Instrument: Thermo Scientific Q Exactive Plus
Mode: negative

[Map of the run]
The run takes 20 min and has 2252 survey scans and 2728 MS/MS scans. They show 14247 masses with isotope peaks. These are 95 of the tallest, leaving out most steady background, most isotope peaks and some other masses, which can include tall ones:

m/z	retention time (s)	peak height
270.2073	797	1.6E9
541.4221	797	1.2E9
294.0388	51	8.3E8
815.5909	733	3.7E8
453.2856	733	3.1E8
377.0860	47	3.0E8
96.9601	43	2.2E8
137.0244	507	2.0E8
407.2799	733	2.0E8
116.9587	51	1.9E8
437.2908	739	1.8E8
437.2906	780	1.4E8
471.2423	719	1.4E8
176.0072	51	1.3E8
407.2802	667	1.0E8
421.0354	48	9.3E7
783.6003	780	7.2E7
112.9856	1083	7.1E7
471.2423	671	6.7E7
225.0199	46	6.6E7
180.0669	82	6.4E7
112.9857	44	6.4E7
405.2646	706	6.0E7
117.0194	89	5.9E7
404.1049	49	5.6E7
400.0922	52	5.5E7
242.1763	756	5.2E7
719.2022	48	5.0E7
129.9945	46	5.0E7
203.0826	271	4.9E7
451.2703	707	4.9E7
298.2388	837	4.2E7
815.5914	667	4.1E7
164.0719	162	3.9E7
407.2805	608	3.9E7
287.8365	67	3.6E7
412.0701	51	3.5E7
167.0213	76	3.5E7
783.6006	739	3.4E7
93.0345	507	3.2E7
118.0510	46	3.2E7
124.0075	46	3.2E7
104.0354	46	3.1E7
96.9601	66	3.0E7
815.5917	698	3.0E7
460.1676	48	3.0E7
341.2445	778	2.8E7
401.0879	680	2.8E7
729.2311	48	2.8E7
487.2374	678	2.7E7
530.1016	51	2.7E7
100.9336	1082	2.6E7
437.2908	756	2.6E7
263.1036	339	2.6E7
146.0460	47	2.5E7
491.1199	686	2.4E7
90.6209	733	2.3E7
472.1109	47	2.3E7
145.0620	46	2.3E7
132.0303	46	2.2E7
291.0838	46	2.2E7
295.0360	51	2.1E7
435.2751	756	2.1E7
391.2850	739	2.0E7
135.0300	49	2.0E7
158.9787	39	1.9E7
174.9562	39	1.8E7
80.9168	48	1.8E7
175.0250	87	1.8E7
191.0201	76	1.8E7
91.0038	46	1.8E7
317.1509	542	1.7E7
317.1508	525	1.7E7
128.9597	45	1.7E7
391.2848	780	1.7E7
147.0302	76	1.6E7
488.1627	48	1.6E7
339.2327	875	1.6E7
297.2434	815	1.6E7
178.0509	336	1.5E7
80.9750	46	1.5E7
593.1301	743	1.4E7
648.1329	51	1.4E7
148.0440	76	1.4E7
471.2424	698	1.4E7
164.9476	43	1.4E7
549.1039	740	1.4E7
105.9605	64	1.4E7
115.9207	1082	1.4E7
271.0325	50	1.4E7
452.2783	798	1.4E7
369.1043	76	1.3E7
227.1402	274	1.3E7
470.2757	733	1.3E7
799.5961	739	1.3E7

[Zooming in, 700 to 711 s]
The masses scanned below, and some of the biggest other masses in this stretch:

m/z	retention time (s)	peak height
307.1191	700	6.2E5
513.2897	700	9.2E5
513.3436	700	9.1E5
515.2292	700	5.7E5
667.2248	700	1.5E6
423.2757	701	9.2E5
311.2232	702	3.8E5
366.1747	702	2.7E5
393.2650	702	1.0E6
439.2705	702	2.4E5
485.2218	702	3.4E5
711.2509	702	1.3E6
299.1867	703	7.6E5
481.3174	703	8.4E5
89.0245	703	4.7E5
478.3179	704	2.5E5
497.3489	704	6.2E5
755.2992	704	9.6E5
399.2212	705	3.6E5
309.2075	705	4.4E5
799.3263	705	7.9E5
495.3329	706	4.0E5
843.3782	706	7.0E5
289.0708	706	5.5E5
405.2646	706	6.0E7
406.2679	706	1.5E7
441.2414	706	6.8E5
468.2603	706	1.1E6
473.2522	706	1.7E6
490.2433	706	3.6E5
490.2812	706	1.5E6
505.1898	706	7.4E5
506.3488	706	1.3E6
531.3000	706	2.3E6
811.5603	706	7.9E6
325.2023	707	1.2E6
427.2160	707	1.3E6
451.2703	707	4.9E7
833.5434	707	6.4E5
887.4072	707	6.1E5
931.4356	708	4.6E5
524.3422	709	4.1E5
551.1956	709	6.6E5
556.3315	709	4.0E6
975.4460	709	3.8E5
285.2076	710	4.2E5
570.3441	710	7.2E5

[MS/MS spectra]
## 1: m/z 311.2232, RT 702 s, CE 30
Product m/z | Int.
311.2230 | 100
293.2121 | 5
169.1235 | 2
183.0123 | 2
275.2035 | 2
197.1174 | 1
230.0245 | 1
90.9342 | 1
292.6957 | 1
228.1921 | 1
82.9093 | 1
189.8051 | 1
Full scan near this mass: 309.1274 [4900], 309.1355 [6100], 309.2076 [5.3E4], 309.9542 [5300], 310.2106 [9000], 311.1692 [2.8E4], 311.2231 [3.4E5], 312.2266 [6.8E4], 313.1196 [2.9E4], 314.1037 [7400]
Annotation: A weak lead: FA 18:2;O2, C18H32O4, [M-H]-.

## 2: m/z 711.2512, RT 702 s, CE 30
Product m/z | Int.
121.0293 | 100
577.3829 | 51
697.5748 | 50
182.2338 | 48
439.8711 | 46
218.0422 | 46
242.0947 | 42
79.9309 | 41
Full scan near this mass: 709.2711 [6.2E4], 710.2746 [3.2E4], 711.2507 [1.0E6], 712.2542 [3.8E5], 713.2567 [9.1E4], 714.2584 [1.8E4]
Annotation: Best ion formula, uncertain: C33H43O17-. Much of the strong signal is not assigned to this ion.

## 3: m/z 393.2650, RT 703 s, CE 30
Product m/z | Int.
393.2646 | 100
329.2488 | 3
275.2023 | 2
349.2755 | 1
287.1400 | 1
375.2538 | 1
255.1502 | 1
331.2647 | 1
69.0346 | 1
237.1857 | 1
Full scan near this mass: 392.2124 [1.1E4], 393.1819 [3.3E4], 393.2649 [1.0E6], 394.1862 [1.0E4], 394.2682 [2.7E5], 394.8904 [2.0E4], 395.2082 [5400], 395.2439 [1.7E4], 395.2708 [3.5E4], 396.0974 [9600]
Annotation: The ion is C23H37O5-. Confidence 1.00. Likely class: Steroids and steroid derivatives.
Peaks:
m/z 69.0346 C4H5O-
m/z 237.1857 C15H25O2-
m/z 275.2023 C18H27O2-
m/z 329.2488 C22H33O2-
m/z 331.2647 C22H35O2-
m/z 349.2755 C22H37O3-
m/z 375.2538 C23H35O4-
m/z 393.2646 C23H37O5- precursor

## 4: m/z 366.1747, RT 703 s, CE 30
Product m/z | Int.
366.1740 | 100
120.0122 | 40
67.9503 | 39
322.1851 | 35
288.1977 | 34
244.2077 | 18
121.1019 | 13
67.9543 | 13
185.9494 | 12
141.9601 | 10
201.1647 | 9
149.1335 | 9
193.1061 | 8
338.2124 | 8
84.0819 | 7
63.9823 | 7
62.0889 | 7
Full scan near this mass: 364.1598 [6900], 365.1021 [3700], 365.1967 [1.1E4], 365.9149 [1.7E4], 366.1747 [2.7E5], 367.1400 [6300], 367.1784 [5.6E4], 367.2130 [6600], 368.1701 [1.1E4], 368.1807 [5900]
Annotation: C19H28NO4S-; most likely C19H29NO4S as [M-H]-. No structure assigned. Confidence 0.93. Likely class: Carboxylic acids and derivatives.
Peaks:
m/z 84.0819 C5H10N-
m/z 120.0122 C3H6NO2S-
m/z 121.1019 C9H13-
m/z 141.9601 C4NO3S-
m/z 149.1335 C11H17-
m/z 193.1061 C12H17S-
m/z 201.1647 C15H21-
m/z 244.2077 C17H26N-
m/z 288.1977 C18H26NO2-
m/z 322.1851 C18H28NO2S-
m/z 366.1740 C19H28NO4S- precursor

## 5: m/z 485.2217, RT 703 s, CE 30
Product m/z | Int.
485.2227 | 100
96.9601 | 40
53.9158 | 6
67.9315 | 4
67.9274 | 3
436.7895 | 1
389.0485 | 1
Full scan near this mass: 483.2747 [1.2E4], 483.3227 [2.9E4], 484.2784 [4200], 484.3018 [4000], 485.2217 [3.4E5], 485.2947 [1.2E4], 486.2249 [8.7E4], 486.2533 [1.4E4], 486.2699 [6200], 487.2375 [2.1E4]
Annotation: C24H37O8S-; most likely C24H38O8S as [M-H]-. No structure assigned. Confidence 0.76. Likely class: Steroids and steroid derivatives. This scan alone may not settle the call.
Peaks:
m/z 96.9601 HO4S-
m/z 485.2227 C24H37O8S- precursor
Structure candidates for C24H38O8S [M-H]-, most likely first:
CC(CCC(=O)O)C1CCC2C3C(OS(=O)(=O)O)CC4CC(=O)CCC4(C)C3CC(O)C12C (0.16)
CC(CCC(=O)O)C1CCC2C3C(O)CC4CC(OS(=O)(=O)O)CCC4(C)C3CC(=O)C12C (in silico) (0.03)
not listed (0.81)

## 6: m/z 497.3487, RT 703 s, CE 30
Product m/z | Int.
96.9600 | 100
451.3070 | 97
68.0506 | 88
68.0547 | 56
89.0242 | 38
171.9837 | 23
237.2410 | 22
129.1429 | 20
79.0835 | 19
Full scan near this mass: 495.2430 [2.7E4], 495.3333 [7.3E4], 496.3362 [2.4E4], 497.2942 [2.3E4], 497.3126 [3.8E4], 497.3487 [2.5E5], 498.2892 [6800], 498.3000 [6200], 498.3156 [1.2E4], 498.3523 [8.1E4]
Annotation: Mass differences fit C2H6O to 451.3070.

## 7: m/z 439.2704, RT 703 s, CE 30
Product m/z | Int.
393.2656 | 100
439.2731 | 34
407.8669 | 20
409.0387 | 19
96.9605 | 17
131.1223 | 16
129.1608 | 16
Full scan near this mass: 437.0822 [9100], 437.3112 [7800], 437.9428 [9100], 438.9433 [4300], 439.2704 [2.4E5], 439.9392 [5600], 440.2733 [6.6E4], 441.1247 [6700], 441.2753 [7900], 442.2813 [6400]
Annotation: The ion is C24H39O7-. Confidence 1.00.
Peaks:
m/z 393.2656 C23H37O5-
m/z 439.2731 C24H39O7- precursor

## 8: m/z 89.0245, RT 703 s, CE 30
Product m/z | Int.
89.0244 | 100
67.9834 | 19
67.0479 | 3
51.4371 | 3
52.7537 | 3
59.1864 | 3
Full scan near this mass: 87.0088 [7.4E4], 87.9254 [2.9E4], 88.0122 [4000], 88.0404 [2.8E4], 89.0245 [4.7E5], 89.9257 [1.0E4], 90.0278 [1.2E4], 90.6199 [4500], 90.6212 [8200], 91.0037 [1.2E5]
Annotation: The ion is C3H5O3-. This scan alone may not settle the call.

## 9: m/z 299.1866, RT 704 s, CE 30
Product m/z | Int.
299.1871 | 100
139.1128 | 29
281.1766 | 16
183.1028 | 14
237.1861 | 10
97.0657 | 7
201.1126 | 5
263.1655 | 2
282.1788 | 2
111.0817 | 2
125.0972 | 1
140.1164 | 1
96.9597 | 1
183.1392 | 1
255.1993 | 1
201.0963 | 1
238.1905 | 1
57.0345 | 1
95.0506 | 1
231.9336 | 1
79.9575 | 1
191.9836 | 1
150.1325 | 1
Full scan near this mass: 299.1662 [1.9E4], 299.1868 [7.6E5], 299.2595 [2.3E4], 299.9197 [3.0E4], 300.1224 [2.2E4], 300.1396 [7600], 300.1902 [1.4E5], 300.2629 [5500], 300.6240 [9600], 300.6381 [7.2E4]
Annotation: C16H27O5-; most likely C16H28O5 as [M-H]-. No structure assigned. Confidence 1.00. Likely class: Fatty Acyls.
Peaks:
m/z 97.0657 C6H9O-
m/z 111.0817 C7H11O-
m/z 125.0972 C8H13O-
m/z 139.1128 C9H15O-
m/z 183.1028 C10H15O3-
m/z 183.1392 C11H19O2-
m/z 201.1126 C10H17O4-
m/z 237.1861 C15H25O2-
m/z 263.1655 C16H23O3-
m/z 281.1766 C16H25O4-
m/z 299.1871 C16H27O5- precursor

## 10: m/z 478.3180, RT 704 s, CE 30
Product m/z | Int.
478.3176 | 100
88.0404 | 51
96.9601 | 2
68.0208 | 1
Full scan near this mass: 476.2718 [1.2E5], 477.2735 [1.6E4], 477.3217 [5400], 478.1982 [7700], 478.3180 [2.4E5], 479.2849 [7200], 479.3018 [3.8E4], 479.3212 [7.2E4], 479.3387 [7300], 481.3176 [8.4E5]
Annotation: C27H44NO6-; most likely C27H45NO6 as [M-H]-. No structure assigned. Confidence 0.70. Likely class: Steroids and steroid derivatives.
Peaks:
m/z 88.0404 C3H6NO2-
m/z 478.3176 C27H44NO6- precursor
Structure candidates for C27H45NO6 [M-H]-, most likely first:
Cholylsarcosine, CC(CCC(=O)N(C)CC(=O)O)C1CCC2C3C(O)CC4CC(O)CCC4(C)C3CC(O)C12C (0.13)
Ala-CA, CC(NC(=O)CCC(C)C1CCC2C3C(O)CC4CC(O)CCC4(C)C3CC(O)C12C)C(=O)O (0.08)
Ala-aMCA, CC(NC(=O)CCC(C)C1CCC2C3C(O)C(O)C4CC(O)CCC4(C)C3CCC12C)C(=O)O (in silico) (0.03)
not listed (0.76)

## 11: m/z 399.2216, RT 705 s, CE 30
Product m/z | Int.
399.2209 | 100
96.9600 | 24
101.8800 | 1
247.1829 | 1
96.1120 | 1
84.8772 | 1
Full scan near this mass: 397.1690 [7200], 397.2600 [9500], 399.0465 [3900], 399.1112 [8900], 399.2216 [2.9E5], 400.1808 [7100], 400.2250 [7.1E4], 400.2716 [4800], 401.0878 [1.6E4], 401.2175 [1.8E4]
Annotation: C21H35O5S-; most likely C21H36O5S as [M-H]-. No structure assigned. Confidence 0.83.
Peaks:
m/z 96.9600 HO4S-
m/z 399.2209 C21H35O5S- precursor
Structure candidates for C21H36O5S [M-H]-, most likely first:
CC(O)C1CCC2C3CCC4CC(OS(=O)(=O)O)CCC4(C)C3CCC12C (0.40)
CC(OS(=O)(=O)O)C1CCC2C3CCC4CC(O)CCC4(C)C3CCC12C (0.11)
CC12CCCCC1CCC1C2CCC2(C)C(CC(O)OS(=O)(=O)O)CCC12 (0.10)
not listed (0.39)

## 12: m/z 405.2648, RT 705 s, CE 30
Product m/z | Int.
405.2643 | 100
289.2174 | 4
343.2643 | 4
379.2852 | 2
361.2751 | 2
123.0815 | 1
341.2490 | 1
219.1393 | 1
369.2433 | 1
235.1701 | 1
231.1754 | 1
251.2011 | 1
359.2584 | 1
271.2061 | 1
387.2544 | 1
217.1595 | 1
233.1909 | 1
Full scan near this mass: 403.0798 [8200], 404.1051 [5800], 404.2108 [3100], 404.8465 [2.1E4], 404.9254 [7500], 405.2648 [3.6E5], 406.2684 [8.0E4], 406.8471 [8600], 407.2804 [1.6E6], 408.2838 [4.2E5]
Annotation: The ion is C24H37O5-. Confidence 1.00. Likely class: Steroids and steroid derivatives.
Peaks:
m/z 123.0815 C8H11O-
m/z 217.1595 C15H21O-
m/z 219.1393 C14H19O2-
m/z 231.1754 C16H23O-
m/z 233.1909 C16H25O-
m/z 235.1701 C15H23O2-
m/z 251.2011 C16H27O2-
m/z 271.2061 C19H27O-
m/z 289.2174 C19H29O2-
m/z 341.2490 C23H33O2-
m/z 343.2643 C23H35O2-
m/z 359.2584 C23H35O3-
m/z 361.2751 C23H37O3-
m/z 369.2433 C24H33O3-
m/z 387.2544 C24H35O4-
m/z 405.2643 C24H37O5- precursor

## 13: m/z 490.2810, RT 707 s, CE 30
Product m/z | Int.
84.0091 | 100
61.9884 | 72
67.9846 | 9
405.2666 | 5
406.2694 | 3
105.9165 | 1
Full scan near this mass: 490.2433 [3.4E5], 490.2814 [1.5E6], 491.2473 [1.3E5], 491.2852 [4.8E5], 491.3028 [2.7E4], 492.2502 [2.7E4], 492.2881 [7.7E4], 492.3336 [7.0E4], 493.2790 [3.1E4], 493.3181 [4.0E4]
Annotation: Candidate ion formulas, none certain: C27H40NO7- 0.74.

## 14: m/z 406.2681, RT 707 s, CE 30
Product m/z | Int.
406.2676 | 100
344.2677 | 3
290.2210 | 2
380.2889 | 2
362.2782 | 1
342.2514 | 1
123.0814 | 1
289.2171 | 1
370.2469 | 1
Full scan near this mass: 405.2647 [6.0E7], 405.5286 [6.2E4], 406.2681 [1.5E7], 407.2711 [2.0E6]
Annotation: Best ion formula, uncertain: C24H37O5-. What was isolated is the M+1 isotope of that ion.

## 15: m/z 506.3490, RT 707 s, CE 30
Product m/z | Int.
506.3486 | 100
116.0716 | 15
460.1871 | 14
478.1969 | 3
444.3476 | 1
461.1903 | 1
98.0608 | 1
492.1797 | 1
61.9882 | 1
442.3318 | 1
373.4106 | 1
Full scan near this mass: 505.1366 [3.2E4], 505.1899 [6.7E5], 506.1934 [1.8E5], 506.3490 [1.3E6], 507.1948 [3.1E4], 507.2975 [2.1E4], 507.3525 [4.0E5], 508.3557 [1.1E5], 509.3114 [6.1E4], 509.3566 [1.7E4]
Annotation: Likely Val-CA, CC(C)C(NC(=O)CCC(C)C1CCC2C3C(O)CC4CC(O)CCC4(C)C3CC(O)C12C)C(=O)O or a close isomer (C29H49NO6, [M-H]-).

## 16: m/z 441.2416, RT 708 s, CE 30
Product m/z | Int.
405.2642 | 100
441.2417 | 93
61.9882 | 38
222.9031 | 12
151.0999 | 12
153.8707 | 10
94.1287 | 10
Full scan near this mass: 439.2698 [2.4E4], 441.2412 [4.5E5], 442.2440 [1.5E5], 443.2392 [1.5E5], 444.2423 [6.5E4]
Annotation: Comes out with scan 12, and together they fit one molecule, C24H38O5, as [M-H]- there and [M+Cl]- here. That would make the ion C24H38ClO5-.
Peaks:
m/z 405.2642 C24H37O5-
m/z 441.2417 C24H38ClO5- precursor

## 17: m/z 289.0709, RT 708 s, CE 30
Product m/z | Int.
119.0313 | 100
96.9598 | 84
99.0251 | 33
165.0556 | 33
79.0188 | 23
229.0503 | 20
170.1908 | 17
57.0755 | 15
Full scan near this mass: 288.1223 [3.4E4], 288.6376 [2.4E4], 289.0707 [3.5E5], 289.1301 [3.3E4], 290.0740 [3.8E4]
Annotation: Mass differences fit C2H4O2 to 229.0503.

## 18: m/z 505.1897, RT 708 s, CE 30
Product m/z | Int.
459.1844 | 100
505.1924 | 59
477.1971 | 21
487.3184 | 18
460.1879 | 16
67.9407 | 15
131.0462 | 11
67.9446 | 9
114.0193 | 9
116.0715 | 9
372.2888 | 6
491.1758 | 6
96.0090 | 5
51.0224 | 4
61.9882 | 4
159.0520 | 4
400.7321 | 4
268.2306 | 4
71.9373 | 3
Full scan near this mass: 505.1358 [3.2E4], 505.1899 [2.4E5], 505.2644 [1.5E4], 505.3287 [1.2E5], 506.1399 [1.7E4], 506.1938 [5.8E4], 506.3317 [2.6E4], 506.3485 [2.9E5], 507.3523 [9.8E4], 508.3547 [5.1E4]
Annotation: Mass differences fit CH2O2 to 459.1844. Candidate ion formulas, none certain: C27H26FN4O5- 0.16.

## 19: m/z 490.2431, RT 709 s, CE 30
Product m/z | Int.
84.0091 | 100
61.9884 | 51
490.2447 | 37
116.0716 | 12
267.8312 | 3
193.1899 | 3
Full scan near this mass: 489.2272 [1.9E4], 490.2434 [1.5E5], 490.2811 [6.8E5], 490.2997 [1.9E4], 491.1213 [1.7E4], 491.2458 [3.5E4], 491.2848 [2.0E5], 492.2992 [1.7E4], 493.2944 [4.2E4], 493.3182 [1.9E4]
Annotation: Not annotated. The spectrum may be mixed.

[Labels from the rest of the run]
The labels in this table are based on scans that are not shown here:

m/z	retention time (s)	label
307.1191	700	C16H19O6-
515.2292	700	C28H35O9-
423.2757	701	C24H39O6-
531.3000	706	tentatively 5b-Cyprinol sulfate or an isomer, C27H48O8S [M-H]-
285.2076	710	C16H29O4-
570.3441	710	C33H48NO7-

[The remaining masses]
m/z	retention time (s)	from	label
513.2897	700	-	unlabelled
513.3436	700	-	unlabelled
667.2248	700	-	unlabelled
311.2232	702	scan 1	tentatively FA 18:2;O2, C18H32O4 [M-H]-
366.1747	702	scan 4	probably C19H29NO4S [M-H]-
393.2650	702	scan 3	C23H37O5-
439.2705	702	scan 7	C24H39O7-
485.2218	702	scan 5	probably C24H38O8S [M-H]-
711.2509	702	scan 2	tentatively C33H43O17- (the spectrum may be mixed)
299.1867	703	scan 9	probably C16H28O5 [M-H]-
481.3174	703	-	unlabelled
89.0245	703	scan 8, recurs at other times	probably C3H5O3- (perhaps background, or a peak's tail)
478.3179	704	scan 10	probably C27H45NO6 [M-H]-
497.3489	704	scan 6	unlabelled
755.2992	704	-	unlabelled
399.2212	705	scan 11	probably C21H36O5S [M-H]-
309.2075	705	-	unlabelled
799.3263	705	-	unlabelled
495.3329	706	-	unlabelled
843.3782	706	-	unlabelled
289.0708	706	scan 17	unlabelled
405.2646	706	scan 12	C24H37O5-, which with 451.2703, 441.2414, 468.2603 and 473.2522 fits [M-H]- of C24H38O5
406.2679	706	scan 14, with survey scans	probably an isotope peak of 405.2646
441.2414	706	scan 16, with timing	probably [M+Cl]- of the molecule that gives 405.2646 (C24H38O5)
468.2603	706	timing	probably [M+NO3]- of the molecule that gives 405.2646 (C24H38O5)
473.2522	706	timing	probably [M-H+HCOONa]- of the molecule that gives 405.2646 (C24H38O5)
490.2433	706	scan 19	unlabelled
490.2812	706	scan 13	unlabelled
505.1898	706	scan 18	unlabelled
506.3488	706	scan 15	likely Val-CA or an isomer, C29H49NO6 [M-H]-
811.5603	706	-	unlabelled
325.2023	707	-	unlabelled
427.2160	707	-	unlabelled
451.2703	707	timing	probably [M+HCOO]- of the molecule that gives 405.2646 (C24H38O5)
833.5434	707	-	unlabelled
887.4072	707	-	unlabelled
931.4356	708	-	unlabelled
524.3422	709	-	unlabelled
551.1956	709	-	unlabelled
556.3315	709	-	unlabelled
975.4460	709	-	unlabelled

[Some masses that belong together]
- At 706 s, 5 masses probably come from one molecule, C24H38O5: 405.2646 [M-H]-, 451.2703 [M+HCOO]-, 441.2414 [M+Cl]-, 468.2603 [M+NO3]- and 473.2522 [M-H+HCOONa]-.